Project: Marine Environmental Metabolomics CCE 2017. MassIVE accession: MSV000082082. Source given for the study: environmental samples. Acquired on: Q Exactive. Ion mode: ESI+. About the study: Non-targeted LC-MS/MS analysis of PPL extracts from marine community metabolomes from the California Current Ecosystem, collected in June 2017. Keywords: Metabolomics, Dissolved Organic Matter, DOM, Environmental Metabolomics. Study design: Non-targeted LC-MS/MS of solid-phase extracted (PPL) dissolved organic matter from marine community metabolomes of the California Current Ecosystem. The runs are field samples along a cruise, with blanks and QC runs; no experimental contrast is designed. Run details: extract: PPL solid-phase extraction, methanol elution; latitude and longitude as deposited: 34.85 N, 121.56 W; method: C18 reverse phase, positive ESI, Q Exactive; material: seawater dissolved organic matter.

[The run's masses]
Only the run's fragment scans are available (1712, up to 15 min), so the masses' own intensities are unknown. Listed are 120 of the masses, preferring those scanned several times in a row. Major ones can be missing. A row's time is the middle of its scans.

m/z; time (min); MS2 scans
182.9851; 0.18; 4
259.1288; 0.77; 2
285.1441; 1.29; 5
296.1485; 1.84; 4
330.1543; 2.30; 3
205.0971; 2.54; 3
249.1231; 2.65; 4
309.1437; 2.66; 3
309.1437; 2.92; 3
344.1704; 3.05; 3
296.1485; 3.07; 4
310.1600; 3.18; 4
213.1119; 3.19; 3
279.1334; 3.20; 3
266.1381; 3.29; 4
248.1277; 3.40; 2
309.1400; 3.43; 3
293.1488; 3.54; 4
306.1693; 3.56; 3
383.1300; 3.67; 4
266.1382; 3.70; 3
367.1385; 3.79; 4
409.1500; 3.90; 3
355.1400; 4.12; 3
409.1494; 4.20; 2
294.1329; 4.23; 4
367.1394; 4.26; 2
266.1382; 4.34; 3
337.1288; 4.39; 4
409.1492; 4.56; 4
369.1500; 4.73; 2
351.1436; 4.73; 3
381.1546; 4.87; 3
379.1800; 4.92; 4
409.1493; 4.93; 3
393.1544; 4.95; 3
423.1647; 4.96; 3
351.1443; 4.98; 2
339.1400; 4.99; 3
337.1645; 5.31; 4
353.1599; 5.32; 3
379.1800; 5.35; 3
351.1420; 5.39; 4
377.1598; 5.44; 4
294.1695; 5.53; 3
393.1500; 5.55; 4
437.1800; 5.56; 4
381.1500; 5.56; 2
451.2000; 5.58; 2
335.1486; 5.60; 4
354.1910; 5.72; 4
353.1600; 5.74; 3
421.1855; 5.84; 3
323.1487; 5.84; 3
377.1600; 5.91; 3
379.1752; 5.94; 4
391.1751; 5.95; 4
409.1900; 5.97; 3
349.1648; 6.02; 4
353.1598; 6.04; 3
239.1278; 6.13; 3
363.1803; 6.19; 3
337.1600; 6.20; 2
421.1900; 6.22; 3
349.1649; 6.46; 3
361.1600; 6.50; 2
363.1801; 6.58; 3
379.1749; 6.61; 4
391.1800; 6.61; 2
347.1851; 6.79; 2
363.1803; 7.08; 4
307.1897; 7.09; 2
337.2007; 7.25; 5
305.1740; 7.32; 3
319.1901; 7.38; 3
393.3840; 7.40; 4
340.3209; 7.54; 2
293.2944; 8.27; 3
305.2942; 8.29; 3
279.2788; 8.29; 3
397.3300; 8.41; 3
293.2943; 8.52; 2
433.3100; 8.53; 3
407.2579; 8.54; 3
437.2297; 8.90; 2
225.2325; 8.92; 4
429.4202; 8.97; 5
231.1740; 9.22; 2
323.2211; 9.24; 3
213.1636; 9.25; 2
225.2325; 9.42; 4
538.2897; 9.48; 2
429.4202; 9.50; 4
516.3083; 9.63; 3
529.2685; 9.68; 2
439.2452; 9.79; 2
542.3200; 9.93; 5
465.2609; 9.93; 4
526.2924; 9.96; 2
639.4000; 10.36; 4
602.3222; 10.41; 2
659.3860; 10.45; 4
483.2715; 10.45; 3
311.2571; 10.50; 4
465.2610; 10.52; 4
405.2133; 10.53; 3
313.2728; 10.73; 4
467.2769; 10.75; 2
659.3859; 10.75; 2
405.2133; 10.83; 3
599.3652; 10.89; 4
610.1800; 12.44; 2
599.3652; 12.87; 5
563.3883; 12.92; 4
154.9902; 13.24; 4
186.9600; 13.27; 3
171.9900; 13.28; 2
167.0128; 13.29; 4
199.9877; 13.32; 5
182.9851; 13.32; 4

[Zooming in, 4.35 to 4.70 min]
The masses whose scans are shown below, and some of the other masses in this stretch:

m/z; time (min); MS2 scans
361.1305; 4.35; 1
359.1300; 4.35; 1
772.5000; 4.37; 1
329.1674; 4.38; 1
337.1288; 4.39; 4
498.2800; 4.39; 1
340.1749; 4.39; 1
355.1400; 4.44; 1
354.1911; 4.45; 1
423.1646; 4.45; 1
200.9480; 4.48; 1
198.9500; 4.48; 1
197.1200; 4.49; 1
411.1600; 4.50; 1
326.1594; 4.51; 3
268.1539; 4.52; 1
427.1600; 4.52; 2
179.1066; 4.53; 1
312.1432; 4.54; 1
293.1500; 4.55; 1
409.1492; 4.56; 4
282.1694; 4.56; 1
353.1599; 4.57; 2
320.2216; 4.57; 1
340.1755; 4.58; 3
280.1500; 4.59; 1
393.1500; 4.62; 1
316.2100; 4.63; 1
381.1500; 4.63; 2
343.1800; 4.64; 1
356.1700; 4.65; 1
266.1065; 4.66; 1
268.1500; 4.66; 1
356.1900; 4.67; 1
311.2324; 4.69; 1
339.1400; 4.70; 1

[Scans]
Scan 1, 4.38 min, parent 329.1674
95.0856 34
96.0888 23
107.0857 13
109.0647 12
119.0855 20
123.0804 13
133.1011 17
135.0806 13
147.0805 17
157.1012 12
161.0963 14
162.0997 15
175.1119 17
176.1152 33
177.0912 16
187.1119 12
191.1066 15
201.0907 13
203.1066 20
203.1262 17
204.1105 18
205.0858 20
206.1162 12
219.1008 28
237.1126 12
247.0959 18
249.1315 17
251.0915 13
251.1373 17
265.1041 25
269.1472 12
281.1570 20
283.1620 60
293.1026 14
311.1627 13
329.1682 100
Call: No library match. Formula: undetermined. Mass differences fit CH2O2 to 283.1620, C2H4O2 to 269.1472. Small ions: 157.1012 C12H13+, 135.0806 C9H11O+, 123.0804 C8H11O+, 119.0855 C9H11+, 109.0647 C7H9O+, 107.0857 C8H11+, 95.0856 C7H11+.

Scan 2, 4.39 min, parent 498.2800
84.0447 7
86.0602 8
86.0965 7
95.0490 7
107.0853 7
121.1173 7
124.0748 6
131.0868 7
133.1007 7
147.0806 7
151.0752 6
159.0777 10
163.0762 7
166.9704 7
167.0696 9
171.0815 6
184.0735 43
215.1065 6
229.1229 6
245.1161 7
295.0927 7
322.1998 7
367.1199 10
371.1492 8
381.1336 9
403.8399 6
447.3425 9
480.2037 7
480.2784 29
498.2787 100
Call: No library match. Formula: undetermined. Small ions: 107.0853 C8H11+, 95.0490 C6H7O+, 86.0965 C5H12N+, 86.0602 C4H8NO+, 84.0447 C4H6NO+. Possible markers: 84.0447 (glutamate or glutamine fragment).

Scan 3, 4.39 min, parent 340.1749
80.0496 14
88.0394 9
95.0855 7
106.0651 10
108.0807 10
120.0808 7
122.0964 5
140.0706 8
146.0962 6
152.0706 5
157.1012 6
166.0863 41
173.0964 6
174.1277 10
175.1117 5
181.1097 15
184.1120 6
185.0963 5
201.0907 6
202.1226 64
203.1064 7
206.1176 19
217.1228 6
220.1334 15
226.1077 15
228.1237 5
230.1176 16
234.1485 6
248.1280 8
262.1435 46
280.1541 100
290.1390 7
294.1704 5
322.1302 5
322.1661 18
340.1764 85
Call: Likely formula C17H25NO6 ([M+H]+, ion C17H26NO6+). (p = 0.92).
Annotated peaks: 80.0496 = C5H6N+; 88.0394 = C3H6NO2+; 95.0855 = C7H11+; 106.0651 = C7H8N+; 108.0807 = C7H10N+; 120.0808 = C8H10N+; 122.0964 = C8H12N+; 140.0706 = C7H10NO2+; 146.0962 = C10H12N+; 152.0706 = C8H10NO2+; 157.1012 = C12H13+; 166.0863 = C9H12NO2+; 173.0964 = C12H13O+; 174.1277 = C12H16N+; 175.1117 = C12H15O+; 181.1097 = C10H15NO2+•; 184.1120 = C13H14N+; 185.0963 = C13H13O+; 202.1226 = C13H16NO+; 203.1064 = C13H15O2+; 206.1176 = C12H16NO2+; 217.1228 = C14H17O2+; 220.1334 = C13H18NO2+; 226.1077 = C11H16NO4+; 228.1237 = C11H18NO4+; 230.1176 = C14H16NO2+; 234.1485 = C14H20NO2+; 248.1280 = C14H18NO3+; 262.1435 = C15H20NO3+; 280.1541 = C15H22NO4+; 290.1390 = C16H20NO4+; 294.1704 = C16H24NO4+; 322.1661 = C17H24NO5+; 340.1764 = C17H26NO6+ (precursor)

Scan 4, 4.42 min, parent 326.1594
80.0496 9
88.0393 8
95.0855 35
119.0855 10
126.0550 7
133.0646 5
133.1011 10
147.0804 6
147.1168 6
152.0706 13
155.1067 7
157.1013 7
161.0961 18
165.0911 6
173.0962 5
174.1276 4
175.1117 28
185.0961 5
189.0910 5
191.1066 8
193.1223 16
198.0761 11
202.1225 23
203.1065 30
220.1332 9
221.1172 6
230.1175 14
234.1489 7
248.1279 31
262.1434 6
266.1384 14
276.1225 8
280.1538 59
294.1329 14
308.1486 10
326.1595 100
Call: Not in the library, but it fragments like 3-Pyrrolidineacetic acid, 2-carboxy-4-[(1Z,3E,5R)-5-carboxy-1-methyl-1,3-hexadien-1-yl]-, (2S,3S,4S)- (CC(=CC=CC(C)C(=O)O)C1CNC(C(=O)O)C1CC(=O)O) offset by +14.0157 = +CH2. (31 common, 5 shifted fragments) Likely C16H23NO6, observed as [M+H]+. Suggests one more CH2 (methylated form or homolog). The formula is firmer than the structure.
Annotated peaks: 80.0496 = C5H6N+; 88.0393 = C3H6NO2+; 95.0855 = C7H11+; 119.0855 = C9H11+; 126.0550 = C6H8NO2+; 133.0646 = C9H9O+; 147.0804 = C10H11O+; 147.1168 = C11H15+; 152.0706 = C8H10NO2+; 155.1067 = C9H15O2+; 157.1013 = C12H13+; 161.0961 = C11H13O+; 165.0911 = C10H13O2+; 173.0962 = C12H13O+; 174.1276 = C12H16N+; 175.1117 = C12H15O+; 185.0961 = C13H13O+; 189.0910 = C12H13O2+; 191.1066 = C12H15O2+; 193.1223 = C12H17O2+; 198.0761 = C9H12NO4+; 202.1225 = C13H16NO+; 203.1065 = C13H15O2+; 220.1332 = C13H18NO2+; 221.1172 = C13H17O3+; 230.1175 = C14H16NO2+; 234.1489 = C14H20NO2+; 248.1279 = C14H18NO3+; 262.1434 = C15H20NO3+; 266.1384 = C14H20NO4+; 276.1225 = C15H18NO4+; 280.1538 = C15H22NO4+; 294.1329 = C15H20NO5+; 308.1486 = C16H22NO5+; 326.1595 = C16H24NO6+ (precursor)

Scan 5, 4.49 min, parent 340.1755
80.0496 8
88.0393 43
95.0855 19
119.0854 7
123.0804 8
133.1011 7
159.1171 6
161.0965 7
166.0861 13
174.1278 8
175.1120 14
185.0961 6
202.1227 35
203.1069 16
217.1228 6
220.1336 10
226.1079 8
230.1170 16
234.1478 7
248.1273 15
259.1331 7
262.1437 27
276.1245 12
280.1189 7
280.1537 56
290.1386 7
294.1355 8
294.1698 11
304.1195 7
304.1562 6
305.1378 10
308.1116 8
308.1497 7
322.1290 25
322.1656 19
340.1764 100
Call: Likely formula C17H25NO6 ([M+H]+, ion C17H26NO6+). (p = 0.86).
Annotated peaks: 80.0496 = C5H6N+; 88.0393 = C3H6NO2+; 95.0855 = C7H11+; 119.0854 = C9H11+; 123.0804 = C8H11O+; 159.1171 = C12H15+; 161.0965 = C11H13O+; 166.0861 = C9H12NO2+; 174.1278 = C12H16N+; 175.1120 = C12H15O+; 185.0961 = C13H13O+; 202.1227 = C13H16NO+; 203.1069 = C13H15O2+; 217.1228 = C14H17O2+; 220.1336 = C13H18NO2+; 226.1079 = C11H16NO4+; 230.1170 = C14H16NO2+; 248.1273 = C14H18NO3+; 259.1331 = C16H19O3+; 262.1437 = C15H20NO3+; 280.1189 = C14H18NO5+; 280.1537 = C15H22NO4+; 290.1386 = C16H20NO4+; 294.1698 = C16H24NO4+; 305.1378 = C17H21O5+; 308.1497 = C16H22NO5+; 322.1656 = C17H24NO5+; 340.1764 = C17H26NO6+ (precursor)

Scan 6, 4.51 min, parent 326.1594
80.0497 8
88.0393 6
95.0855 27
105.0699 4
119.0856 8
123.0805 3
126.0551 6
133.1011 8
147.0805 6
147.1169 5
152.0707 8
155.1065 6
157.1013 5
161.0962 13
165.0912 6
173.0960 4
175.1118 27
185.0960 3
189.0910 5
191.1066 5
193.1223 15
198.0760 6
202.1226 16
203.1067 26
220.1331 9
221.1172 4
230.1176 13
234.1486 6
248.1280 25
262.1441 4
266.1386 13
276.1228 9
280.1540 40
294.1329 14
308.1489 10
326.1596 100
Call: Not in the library, but it fragments like 3-Pyrrolidineacetic acid, 2-carboxy-4-[(1Z,3E,5R)-5-carboxy-1-methyl-1,3-hexadien-1-yl]-, (2S,3S,4S)- (CC(=CC=CC(C)C(=O)O)C1CNC(C(=O)O)C1CC(=O)O) offset by +14.0157 = +CH2. 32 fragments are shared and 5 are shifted. Likely C16H23NO6, observed as [M+H]+. Suggests one more CH2 (methylated form or homolog). The link is tentative.
Annotated peaks: 80.0497 = C5H6N+; 88.0393 = C3H6NO2+; 95.0855 = C7H11+; 105.0699 = C8H9+; 119.0856 = C9H11+; 126.0551 = C6H8NO2+; 147.0805 = C10H11O+; 147.1169 = C11H15+; 152.0707 = C8H10NO2+; 155.1065 = C9H15O2+; 157.1013 = C12H13+; 161.0962 = C11H13O+; 165.0912 = C10H13O2+; 173.0960 = C12H13O+; 175.1118 = C12H15O+; 185.0960 = C13H13O+; 189.0910 = C12H13O2+; 191.1066 = C12H15O2+; 193.1223 = C12H17O2+; 198.0760 = C9H12NO4+; 202.1226 = C13H16NO+; 203.1067 = C13H15O2+; 220.1331 = C13H18NO2+; 221.1172 = C13H17O3+; 230.1176 = C14H16NO2+; 234.1486 = C14H20NO2+; 248.1280 = C14H18NO3+; 262.1441 = C15H20NO3+; 266.1386 = C14H20NO4+; 276.1228 = C15H18NO4+; 280.1540 = C15H22NO4+; 294.1329 = C15H20NO5+; 308.1489 = C16H22NO5+; 326.1596 = C16H24NO6+ (precursor)

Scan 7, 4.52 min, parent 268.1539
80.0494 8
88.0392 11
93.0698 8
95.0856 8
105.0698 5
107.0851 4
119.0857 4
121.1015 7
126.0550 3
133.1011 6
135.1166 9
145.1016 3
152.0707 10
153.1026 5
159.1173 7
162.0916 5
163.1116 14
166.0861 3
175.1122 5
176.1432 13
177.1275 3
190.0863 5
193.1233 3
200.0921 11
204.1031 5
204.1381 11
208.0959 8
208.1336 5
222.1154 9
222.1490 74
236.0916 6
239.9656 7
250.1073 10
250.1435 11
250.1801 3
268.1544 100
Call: Likely formula C14H21NO4 ([M+H]+, ion C14H22NO4+). (p = 0.84).
Structure candidates for C14H21NO4 [M+H]+, most likely first: CCC=CC=C(C)C1CNC(C(=O)O)C1CC(=O)O (in silico): 11%; not listed: 89%
Annotated peaks: 80.0494 = C5H6N+; 88.0392 = C3H6NO2+; 93.0698 = C7H9+; 95.0856 = C7H11+; 105.0698 = C8H9+; 107.0851 = C8H11+; 119.0857 = C9H11+; 121.1015 = C9H13+; 135.1166 = C10H15+; 152.0707 = C8H10NO2+; 159.1173 = C12H15+; 162.0916 = C10H12NO+; 163.1116 = C11H15O+; 175.1122 = C12H15O+; 176.1432 = C12H18N+; 190.0863 = C11H12NO2+; 200.0921 = C9H14NO4+; 204.1381 = C13H18NO+; 208.0959 = C11H14NO3+; 208.1336 = C12H18NO2+; 222.1490 = C13H20NO2+; 250.1435 = C14H20NO3+; 268.1544 = C14H22NO4+ (precursor)

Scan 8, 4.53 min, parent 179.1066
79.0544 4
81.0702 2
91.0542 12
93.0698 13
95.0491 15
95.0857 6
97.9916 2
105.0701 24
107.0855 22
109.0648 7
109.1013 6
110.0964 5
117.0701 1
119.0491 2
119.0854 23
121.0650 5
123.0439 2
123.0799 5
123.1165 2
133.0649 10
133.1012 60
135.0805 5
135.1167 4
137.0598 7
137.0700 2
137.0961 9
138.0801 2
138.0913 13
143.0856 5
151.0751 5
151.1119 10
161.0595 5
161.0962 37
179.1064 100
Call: Composition C11H15O2+; not identified further. (p = 1.00).
Annotated peaks: 79.0544 = C6H7+; 91.0542 = C7H7+; 93.0698 = C7H9+; 95.0491 = C6H7O+; 95.0857 = C7H11+; 105.0701 = C8H9+; 107.0855 = C8H11+; 109.0648 = C7H9O+; 109.1013 = C8H13+; 119.0854 = C9H11+; 121.0650 = C8H9O+; 123.0799 = C8H11O+; 133.0649 = C9H9O+; 135.0805 = C9H11O+; 135.1167 = C10H15+; 137.0598 = C8H9O2+; 137.0961 = C9H13O+; 143.0856 = C11H11+; 151.0751 = C9H11O2+; 151.1119 = C10H15O+; 161.0962 = C11H13O+; 179.1064 = C11H15O2+ (precursor)

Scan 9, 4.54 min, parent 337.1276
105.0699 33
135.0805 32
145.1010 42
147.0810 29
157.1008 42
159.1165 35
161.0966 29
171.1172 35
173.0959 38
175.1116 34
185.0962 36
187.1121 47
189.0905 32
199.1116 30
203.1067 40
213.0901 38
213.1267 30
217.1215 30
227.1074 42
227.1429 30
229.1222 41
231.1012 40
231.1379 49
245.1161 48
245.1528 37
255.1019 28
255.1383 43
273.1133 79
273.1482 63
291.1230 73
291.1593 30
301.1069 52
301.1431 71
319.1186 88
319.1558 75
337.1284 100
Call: Composition C17H21O7+; not identified further. (p = 0.98).
Annotated peaks: 105.0699 = C8H9+; 135.0805 = C9H11O+; 147.0810 = C10H11O+; 157.1008 = C12H13+; 159.1165 = C12H15+; 161.0966 = C11H13O+; 171.1172 = C13H15+; 173.0959 = C12H13O+; 175.1116 = C12H15O+; 185.0962 = C13H13O+; 187.1121 = C13H15O+; 189.0905 = C12H13O2+; 199.1116 = C14H15O+; 203.1067 = C13H15O2+; 213.0901 = C14H13O2+; 213.1267 = C15H17O+; 217.1215 = C14H17O2+; 227.1074 = C15H15O2+; 229.1222 = C15H17O2+; 231.1012 = C14H15O3+; 231.1379 = C15H19O2+; 255.1019 = C16H15O3+; 291.1230 = C16H19O5+; 301.1069 = C17H17O5+; 319.1186 = C17H19O6+; 337.1284 = C17H21O7+ (precursor)

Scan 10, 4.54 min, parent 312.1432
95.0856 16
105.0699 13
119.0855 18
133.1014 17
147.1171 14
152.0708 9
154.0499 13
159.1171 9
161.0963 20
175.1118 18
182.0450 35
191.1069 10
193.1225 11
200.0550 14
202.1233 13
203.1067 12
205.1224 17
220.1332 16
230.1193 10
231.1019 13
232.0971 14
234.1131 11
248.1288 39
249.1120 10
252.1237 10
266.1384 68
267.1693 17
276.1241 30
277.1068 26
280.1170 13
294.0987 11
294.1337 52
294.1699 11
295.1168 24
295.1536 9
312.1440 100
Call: Likely formula C15H21NO6 ([M+H]+, ion C15H22NO6+). (p = 0.77).
Structure candidates for C15H21NO6 [M+H]+, most likely first: Domoic acid, CC(=CC=CC(C)C(=O)O)C1CNC(C(=O)O)C1CC(=O)O: 20%; not listed: 80%
Annotated peaks: 95.0856 = C7H11+; 105.0699 = C8H9+; 119.0855 = C9H11+; 147.1171 = C11H15+; 152.0708 = C8H10NO2+; 154.0499 = C7H8NO3+; 159.1171 = C12H15+; 161.0963 = C11H13O+; 175.1118 = C12H15O+; 182.0450 = C8H8NO4+; 191.1069 = C12H15O2+; 193.1225 = C12H17O2+; 200.0550 = C8H10NO5+; 202.1233 = C13H16NO+; 203.1067 = C13H15O2+; 205.1224 = C13H17O2+; 220.1332 = C13H18NO2+; 231.1019 = C14H15O3+; 232.0971 = C13H14NO3+; 234.1131 = C13H16NO3+; 248.1288 = C14H18NO3+; 249.1120 = C14H17O4+; 252.1237 = C13H18NO4+; 266.1384 = C14H20NO4+; 277.1068 = C15H17O5+; 280.1170 = C14H18NO5+; 294.1337 = C15H20NO5+; 295.1168 = C15H19O6+; 312.1440 = C15H22NO6+ (precursor)

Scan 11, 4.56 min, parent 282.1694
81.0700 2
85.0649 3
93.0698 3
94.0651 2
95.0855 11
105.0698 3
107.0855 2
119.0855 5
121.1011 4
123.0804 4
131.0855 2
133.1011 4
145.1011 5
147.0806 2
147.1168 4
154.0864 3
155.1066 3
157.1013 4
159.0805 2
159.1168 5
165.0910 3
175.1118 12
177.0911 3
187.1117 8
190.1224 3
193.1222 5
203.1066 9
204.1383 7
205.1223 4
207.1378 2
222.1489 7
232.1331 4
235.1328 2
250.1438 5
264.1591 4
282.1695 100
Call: Tentative composition C15H24NO4+. (p = 0.77).
Annotated peaks: 81.0700 = C6H9+; 85.0649 = C5H9O+; 93.0698 = C7H9+; 94.0651 = C6H8N+; 95.0855 = C7H11+; 105.0698 = C8H9+; 107.0855 = C8H11+; 119.0855 = C9H11+; 121.1011 = C9H13+; 123.0804 = C8H11O+; 131.0855 = C10H11+; 147.0806 = C10H11O+; 147.1168 = C11H15+; 154.0864 = C8H12NO2+; 155.1066 = C9H15O2+; 157.1013 = C12H13+; 159.1168 = C12H15+; 165.0910 = C10H13O2+; 175.1118 = C12H15O+; 177.0911 = C11H13O2+; 187.1117 = C13H15O+; 190.1224 = C12H16NO+; 193.1222 = C12H17O2+; 203.1066 = C13H15O2+; 204.1383 = C13H18NO+; 205.1223 = C13H17O2+; 207.1378 = C13H19O2+; 222.1489 = C13H20NO2+; 232.1331 = C14H18NO2+; 235.1328 = C14H19O3+; 250.1438 = C14H20NO3+; 264.1591 = C15H22NO3+; 282.1695 = C15H24NO4+ (precursor)

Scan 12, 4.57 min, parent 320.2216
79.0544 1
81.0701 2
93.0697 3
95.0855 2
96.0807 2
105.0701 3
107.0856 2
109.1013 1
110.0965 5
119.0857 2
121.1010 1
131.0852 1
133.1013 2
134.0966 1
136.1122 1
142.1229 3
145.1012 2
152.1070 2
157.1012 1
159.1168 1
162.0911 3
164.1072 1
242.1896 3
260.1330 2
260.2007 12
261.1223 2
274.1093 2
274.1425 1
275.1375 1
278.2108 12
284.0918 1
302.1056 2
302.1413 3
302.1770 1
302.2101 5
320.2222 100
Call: Composition C19H30NO3+; not identified further. (p = 1.00).
Annotated peaks: 79.0544 = C6H7+; 81.0701 = C6H9+; 93.0697 = C7H9+; 95.0855 = C7H11+; 96.0807 = C6H10N+; 105.0701 = C8H9+; 107.0856 = C8H11+; 109.1013 = C8H13+; 110.0965 = C7H12N+; 119.0857 = C9H11+; 121.1010 = C9H13+; 131.0852 = C10H11+; 134.0966 = C9H12N+; 136.1122 = C9H14N+; 142.1229 = C8H16NO+; 152.1070 = C9H14NO+; 157.1012 = C12H13+; 159.1168 = C12H15+; 162.0911 = C10H12NO+; 164.1072 = C10H14NO+; 242.1896 = C17H24N+; 260.2007 = C17H26NO+; 278.2108 = C17H28NO2+; 320.2222 = C19H30NO3+ (precursor)

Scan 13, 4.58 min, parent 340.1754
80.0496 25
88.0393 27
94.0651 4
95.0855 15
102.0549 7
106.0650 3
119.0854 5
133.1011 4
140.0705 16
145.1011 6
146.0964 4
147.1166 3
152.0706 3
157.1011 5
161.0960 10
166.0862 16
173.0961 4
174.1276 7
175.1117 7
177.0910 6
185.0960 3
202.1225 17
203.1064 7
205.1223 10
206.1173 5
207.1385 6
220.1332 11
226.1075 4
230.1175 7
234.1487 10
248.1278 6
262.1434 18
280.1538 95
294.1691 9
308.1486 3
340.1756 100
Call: Likely formula C17H25NO6 ([M+H]+, ion C17H26NO6+). (p = 0.89).
Annotated peaks: 80.0496 = C5H6N+; 88.0393 = C3H6NO2+; 94.0651 = C6H8N+; 95.0855 = C7H11+; 102.0549 = C4H8NO2+; 119.0854 = C9H11+; 140.0705 = C7H10NO2+; 157.1011 = C12H13+; 161.0960 = C11H13O+; 166.0862 = C9H12NO2+; 173.0961 = C12H13O+; 174.1276 = C12H16N+; 175.1117 = C12H15O+; 177.0910 = C11H13O2+; 202.1225 = C13H16NO+; 203.1064 = C13H15O2+; 205.1223 = C13H17O2+; 206.1173 = C12H16NO2+; 207.1385 = C13H19O2+; 220.1332 = C13H18NO2+; 230.1175 = C14H16NO2+; 234.1487 = C14H20NO2+; 248.1278 = C14H18NO3+; 262.1434 = C15H20NO3+; 280.1538 = C15H22NO4+; 294.1691 = C16H24NO4+; 340.1756 = C17H26NO6+ (precursor)

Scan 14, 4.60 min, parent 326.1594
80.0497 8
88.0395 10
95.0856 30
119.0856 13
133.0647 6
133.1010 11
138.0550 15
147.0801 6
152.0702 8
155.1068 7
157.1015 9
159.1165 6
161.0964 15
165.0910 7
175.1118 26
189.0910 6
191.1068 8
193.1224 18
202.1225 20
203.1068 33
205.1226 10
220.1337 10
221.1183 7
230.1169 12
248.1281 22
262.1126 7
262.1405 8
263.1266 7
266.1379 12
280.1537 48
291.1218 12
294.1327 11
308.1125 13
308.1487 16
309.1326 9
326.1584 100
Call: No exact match. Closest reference: 3-Pyrrolidineacetic acid, 2-carboxy-4-[(1Z,3E,5R)-5-carboxy-1-methyl-1,3-hexadien-1-yl]-, (2S,3S,4S)-, CC(=CC=CC(C)C(=O)O)C1CNC(C(=O)O)C1CC(=O)O ([M+H]+ 312.1442), shifted by +14.0157 (+CH2). (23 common, 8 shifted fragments) So [M+H]+ of C16H23NO6. The formula is firmer than the structure.
Annotated peaks: 80.0497 = C5H6N+; 88.0395 = C3H6NO2+; 95.0856 = C7H11+; 119.0856 = C9H11+; 133.0647 = C9H9O+; 138.0550 = C7H8NO2+; 147.0801 = C10H11O+; 152.0702 = C8H10NO2+; 155.1068 = C9H15O2+; 157.1015 = C12H13+; 159.1165 = C12H15+; 161.0964 = C11H13O+; 165.0910 = C10H13O2+; 175.1118 = C12H15O+; 189.0910 = C12H13O2+; 191.1068 = C12H15O2+; 193.1224 = C12H17O2+; 202.1225 = C13H16NO+; 203.1068 = C13H15O2+; 205.1226 = C13H17O2+; 220.1337 = C13H18NO2+; 230.1169 = C14H16NO2+; 248.1281 = C14H18NO3+; 266.1379 = C14H20NO4+; 280.1537 = C15H22NO4+; 294.1327 = C15H20NO5+; 308.1487 = C16H22NO5+; 326.1584 = C16H24NO6+ (precursor)

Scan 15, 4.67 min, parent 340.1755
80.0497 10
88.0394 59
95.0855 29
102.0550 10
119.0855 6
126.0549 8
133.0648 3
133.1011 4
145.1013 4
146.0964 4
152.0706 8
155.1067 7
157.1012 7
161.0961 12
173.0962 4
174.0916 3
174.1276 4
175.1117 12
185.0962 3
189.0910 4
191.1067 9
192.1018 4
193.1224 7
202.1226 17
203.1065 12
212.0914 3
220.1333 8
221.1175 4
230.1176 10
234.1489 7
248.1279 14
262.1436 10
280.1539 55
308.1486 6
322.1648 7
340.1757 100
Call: Likely formula C17H25NO6 ([M+H]+, ion C17H26NO6+). (p = 0.77).
Annotated peaks: 80.0497 = C5H6N+; 88.0394 = C3H6NO2+; 95.0855 = C7H11+; 102.0550 = C4H8NO2+; 119.0855 = C9H11+; 126.0549 = C6H8NO2+; 133.0648 = C9H9O+; 146.0964 = C10H12N+; 152.0706 = C8H10NO2+; 155.1067 = C9H15O2+; 157.1012 = C12H13+; 161.0961 = C11H13O+; 173.0962 = C12H13O+; 174.0916 = C11H12NO+; 174.1276 = C12H16N+; 175.1117 = C12H15O+; 185.0962 = C13H13O+; 189.0910 = C12H13O2+; 191.1067 = C12H15O2+; 192.1018 = C11H14NO2+; 193.1224 = C12H17O2+; 202.1226 = C13H16NO+; 203.1065 = C13H15O2+; 212.0914 = C10H14NO4+; 220.1333 = C13H18NO2+; 221.1175 = C13H17O3+; 230.1176 = C14H16NO2+; 234.1489 = C14H20NO2+; 248.1279 = C14H18NO3+; 262.1436 = C15H20NO3+; 280.1539 = C15H22NO4+; 308.1486 = C16H22NO5+; 322.1648 = C17H24NO5+; 340.1757 = C17H26NO6+ (precursor)

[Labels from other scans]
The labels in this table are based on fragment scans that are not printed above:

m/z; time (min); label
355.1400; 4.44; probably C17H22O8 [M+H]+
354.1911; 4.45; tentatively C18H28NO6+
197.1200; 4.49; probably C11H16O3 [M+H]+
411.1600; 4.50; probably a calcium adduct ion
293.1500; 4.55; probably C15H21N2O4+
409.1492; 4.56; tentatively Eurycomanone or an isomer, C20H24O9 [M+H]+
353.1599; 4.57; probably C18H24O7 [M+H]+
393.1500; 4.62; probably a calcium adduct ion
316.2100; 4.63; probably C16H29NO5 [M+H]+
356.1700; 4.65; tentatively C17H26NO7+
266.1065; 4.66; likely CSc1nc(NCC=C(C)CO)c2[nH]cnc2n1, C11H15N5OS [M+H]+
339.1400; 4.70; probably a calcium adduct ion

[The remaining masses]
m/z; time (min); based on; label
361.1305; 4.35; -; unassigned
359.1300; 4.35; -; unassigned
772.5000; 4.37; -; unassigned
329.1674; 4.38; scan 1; unassigned
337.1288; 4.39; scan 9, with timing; probably [M+H-H2O]+ of the molecule that gives 355.1400 (C17H22O8)
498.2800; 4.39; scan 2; unassigned
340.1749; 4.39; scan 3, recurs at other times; probably C17H25NO6 [M+H]+ (perhaps background, or a peak's tail)
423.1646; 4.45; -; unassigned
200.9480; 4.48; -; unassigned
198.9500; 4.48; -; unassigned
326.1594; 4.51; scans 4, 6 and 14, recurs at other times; probably C16H23NO6 [M+H]+ (perhaps background, or a peak's tail)
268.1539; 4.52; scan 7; probably C14H21NO4 [M+H]+
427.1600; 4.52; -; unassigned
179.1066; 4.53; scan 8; C11H15O2+
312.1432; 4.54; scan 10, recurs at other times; probably C15H21NO6 [M+H]+ (perhaps background, or a peak's tail)
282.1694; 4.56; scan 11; tentatively C15H24NO4+
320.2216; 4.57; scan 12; C19H30NO3+
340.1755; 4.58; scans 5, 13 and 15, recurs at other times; probably C17H25NO6 [M+H]+ (perhaps background, or a peak's tail)
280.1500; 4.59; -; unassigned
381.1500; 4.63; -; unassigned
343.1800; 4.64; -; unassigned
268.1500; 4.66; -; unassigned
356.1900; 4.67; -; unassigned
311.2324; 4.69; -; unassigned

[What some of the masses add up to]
- At 4.44 min, 2 masses probably come from one molecule, C17H22O8: 355.1400 [M+H]+ and 337.1288 [M+H-H2O]+.